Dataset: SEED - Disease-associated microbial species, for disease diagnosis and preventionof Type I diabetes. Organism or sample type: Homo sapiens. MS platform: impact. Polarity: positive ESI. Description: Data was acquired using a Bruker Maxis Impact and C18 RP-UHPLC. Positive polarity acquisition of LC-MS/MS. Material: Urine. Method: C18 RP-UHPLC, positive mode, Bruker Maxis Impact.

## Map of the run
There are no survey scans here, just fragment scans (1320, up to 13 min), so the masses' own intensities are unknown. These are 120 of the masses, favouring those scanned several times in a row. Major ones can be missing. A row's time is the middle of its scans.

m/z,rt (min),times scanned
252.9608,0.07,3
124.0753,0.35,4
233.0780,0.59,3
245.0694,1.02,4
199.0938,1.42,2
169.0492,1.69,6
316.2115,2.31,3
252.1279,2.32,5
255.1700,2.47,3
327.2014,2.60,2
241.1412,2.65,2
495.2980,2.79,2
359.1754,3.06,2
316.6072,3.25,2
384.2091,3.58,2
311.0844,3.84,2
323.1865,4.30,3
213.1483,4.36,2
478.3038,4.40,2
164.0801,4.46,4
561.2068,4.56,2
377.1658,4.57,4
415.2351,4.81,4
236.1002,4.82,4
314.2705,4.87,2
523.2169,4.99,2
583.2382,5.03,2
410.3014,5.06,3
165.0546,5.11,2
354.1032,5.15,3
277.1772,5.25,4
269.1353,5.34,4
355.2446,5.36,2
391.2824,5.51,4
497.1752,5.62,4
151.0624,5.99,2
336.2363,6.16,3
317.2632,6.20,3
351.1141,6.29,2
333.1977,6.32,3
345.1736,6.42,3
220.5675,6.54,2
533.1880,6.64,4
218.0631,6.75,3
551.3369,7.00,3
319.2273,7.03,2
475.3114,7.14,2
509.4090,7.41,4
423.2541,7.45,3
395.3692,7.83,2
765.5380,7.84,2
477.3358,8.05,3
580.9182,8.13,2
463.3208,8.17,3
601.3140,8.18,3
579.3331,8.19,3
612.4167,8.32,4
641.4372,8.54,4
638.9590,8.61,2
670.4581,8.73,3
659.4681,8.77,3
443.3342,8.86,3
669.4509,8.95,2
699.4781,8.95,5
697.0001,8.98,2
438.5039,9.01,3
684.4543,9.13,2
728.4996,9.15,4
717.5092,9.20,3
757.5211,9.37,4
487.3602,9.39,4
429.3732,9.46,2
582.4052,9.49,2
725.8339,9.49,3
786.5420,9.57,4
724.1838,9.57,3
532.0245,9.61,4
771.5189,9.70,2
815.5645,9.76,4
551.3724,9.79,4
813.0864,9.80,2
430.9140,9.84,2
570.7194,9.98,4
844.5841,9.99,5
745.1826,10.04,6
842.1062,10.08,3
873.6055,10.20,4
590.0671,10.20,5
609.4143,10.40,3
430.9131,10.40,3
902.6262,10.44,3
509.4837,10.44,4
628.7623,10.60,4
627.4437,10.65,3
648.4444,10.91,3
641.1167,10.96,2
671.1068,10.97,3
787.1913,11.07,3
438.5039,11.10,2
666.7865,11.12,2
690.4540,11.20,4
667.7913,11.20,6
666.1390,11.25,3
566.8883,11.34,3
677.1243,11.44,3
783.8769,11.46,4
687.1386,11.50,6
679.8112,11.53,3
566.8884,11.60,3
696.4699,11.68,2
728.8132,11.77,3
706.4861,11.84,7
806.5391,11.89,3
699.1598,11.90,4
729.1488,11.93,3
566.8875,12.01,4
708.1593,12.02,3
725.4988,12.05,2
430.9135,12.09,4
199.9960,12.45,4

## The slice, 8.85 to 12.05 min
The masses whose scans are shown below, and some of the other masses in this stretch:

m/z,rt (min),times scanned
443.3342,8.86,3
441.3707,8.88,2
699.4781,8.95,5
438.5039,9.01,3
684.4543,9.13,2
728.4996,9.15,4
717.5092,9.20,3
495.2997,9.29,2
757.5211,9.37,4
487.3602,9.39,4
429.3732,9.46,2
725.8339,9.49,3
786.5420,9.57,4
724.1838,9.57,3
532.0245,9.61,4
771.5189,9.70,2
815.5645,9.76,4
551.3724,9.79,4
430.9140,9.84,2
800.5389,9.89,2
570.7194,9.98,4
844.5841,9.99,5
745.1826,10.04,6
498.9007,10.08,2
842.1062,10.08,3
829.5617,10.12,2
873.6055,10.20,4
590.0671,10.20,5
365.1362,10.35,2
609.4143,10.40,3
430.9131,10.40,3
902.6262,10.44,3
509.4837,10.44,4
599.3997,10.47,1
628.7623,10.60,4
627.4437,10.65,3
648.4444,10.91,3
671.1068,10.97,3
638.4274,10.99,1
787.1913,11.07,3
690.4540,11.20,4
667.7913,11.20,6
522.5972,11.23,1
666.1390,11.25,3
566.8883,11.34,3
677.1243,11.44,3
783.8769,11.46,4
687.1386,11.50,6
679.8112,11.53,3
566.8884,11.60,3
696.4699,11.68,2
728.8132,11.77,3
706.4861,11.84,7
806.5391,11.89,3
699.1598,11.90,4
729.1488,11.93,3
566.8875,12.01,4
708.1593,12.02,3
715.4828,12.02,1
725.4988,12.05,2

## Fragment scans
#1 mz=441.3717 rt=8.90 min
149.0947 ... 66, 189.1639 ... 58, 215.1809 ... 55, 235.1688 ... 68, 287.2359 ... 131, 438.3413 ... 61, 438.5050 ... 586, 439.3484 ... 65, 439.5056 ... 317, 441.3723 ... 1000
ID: Ion formula C30H49O2+; adduct and structure open.

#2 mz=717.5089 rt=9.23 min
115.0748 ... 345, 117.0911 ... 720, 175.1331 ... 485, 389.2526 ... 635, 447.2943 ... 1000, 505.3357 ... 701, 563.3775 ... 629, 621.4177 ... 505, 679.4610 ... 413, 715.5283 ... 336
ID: Candidate ion formulas, none certain: C46H69O6+, score 0.21.

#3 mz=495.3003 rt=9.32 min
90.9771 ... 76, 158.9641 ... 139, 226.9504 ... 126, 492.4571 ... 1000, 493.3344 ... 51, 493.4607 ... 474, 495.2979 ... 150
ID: Ion formula C29H45NaO3P+; adduct and structure open. This ion alone may not settle the call. Much of the strong signal is not assigned to this ion.

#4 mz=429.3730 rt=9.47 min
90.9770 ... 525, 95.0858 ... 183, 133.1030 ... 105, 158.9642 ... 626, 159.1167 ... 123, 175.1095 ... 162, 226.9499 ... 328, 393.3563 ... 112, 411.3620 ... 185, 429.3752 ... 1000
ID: Ion formula C29H49O2+; adduct and structure open. This scan alone may not settle the call.

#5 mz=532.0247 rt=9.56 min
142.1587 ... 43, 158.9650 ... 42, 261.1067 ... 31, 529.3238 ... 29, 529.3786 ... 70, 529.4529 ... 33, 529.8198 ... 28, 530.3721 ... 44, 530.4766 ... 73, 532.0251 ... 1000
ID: Likely inorganic or metal-containing ion. This scan alone may not settle the call.

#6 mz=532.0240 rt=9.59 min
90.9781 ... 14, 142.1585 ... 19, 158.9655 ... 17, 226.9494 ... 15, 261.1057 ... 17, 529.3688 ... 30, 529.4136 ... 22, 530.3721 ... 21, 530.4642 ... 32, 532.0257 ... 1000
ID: Likely inorganic or metal-containing ion. This scan alone may not settle the call.

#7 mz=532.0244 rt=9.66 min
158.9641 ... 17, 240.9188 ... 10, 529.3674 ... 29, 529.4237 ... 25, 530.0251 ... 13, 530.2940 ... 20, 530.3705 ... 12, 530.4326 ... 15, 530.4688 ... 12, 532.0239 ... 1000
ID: Likely inorganic or metal-containing ion. This scan alone may not settle the call.

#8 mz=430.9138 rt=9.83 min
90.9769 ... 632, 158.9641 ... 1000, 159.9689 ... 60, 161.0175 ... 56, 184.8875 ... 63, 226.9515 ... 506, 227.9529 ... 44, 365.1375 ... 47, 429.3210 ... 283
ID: Likely salt cluster ion.

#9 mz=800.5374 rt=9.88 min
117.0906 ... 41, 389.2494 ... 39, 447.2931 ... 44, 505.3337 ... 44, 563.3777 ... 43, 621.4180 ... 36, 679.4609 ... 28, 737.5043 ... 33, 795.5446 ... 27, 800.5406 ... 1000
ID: Not annotated.

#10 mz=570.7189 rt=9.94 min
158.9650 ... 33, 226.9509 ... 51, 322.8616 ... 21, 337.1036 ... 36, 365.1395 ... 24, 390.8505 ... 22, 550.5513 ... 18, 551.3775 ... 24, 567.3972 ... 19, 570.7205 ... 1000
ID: Likely inorganic or metal-containing ion. This scan alone may not settle the call.

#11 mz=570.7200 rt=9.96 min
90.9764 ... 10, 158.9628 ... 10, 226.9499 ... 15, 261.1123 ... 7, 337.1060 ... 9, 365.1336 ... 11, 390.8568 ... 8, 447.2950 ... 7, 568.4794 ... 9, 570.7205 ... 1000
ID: Likely inorganic or metal-containing ion. This scan alone may not settle the call.

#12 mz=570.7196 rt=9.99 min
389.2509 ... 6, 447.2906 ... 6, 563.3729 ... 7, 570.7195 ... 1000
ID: Likely inorganic or metal-containing ion. This scan alone may not settle the call.

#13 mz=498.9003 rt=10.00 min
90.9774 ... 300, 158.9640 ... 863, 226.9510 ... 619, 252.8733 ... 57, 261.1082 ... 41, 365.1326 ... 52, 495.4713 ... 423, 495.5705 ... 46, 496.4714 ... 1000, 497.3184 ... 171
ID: Likely salt cluster ion. This scan alone may not settle the call.

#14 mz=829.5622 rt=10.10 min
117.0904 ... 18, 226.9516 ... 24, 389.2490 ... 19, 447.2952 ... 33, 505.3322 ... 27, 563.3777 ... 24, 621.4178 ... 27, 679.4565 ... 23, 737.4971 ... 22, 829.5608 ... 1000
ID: No annotation.

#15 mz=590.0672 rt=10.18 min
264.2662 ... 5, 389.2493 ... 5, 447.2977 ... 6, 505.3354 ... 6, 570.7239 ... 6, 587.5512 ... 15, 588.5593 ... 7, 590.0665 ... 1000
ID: Likely inorganic or metal-containing ion. This scan alone may not settle the call.

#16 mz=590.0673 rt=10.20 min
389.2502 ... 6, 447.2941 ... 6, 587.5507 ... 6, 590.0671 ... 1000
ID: Likely inorganic or metal-containing ion. This scan alone may not settle the call.

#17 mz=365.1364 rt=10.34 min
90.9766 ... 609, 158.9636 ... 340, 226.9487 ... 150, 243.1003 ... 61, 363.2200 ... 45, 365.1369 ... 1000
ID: Ion formula probably C20H22NaO5+. This scan alone may not settle the call. Much of the strong signal is not assigned to this ion.

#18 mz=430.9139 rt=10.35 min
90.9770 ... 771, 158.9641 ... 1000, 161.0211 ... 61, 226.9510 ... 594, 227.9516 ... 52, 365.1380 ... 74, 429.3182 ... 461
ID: Likely salt cluster ion. This scan alone may not settle the call.

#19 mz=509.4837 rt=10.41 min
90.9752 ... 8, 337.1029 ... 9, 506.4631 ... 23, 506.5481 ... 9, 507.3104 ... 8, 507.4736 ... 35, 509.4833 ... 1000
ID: Candidate ion formulas, none certain: C35H61N2+, score 0.18.

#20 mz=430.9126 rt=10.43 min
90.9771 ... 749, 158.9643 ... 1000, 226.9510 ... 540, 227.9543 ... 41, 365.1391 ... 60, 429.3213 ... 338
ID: Likely salt cluster ion.

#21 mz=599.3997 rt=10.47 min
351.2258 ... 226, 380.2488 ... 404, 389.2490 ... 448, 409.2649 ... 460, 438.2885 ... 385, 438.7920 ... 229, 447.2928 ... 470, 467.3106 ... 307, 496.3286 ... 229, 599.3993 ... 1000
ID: No confident match or formula.

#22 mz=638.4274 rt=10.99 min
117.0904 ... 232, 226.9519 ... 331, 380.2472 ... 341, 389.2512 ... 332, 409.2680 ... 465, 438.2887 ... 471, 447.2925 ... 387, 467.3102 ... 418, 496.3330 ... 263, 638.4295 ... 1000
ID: Candidate ion formulas, none certain: C35H60NO9+, score 0.10.

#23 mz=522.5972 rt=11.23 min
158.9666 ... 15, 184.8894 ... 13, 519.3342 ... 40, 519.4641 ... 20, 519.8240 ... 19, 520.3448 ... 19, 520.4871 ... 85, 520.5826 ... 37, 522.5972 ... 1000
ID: Ion formula probably C36H76N+.

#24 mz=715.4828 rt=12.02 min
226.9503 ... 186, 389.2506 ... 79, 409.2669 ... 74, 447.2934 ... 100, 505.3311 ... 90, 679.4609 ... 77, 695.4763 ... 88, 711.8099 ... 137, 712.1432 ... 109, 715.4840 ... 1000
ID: Mass differences fit HF to 695.4763, 2 H2O to 679.4609.

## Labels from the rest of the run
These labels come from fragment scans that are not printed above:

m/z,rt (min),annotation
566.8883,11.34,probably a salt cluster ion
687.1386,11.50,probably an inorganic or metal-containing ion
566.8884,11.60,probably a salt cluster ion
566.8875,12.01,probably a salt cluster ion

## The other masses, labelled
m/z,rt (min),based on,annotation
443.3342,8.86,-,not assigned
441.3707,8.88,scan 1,probably C30H49O2+
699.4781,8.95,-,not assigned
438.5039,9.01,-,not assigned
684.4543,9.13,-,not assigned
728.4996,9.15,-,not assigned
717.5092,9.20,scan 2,not assigned
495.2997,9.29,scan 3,probably C29H45NaO3P+ (the spectrum may be mixed)
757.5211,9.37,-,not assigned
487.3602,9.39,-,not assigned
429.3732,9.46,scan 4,probably C29H49O2+
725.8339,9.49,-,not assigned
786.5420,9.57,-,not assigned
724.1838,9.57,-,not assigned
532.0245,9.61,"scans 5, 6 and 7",probably an inorganic or metal-containing ion
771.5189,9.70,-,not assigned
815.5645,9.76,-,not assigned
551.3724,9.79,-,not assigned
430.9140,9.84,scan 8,probably a salt cluster ion
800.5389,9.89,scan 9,not assigned
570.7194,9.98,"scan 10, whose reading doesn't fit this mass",not assigned
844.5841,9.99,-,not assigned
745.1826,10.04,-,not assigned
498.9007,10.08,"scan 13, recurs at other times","probably a salt cluster ion (perhaps background, or a peak's tail)"
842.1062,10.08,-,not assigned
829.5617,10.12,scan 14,not assigned
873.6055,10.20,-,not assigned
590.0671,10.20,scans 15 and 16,probably an inorganic or metal-containing ion
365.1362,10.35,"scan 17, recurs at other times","tentatively C20H22NaO5+ (the spectrum may be mixed) (perhaps background, or a peak's tail)"
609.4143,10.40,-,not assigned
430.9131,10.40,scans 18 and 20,probably a salt cluster ion
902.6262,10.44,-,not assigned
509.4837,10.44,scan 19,not assigned
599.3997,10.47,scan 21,not assigned
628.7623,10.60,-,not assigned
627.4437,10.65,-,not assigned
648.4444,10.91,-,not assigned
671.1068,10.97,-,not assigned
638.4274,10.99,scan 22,not assigned
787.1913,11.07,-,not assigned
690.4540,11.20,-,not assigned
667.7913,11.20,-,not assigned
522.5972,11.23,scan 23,tentatively C36H76N+
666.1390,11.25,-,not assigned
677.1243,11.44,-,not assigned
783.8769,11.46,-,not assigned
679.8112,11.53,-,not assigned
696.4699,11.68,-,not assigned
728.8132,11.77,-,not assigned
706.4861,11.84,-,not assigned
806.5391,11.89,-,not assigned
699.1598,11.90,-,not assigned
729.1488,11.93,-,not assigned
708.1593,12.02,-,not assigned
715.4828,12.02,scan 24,not assigned
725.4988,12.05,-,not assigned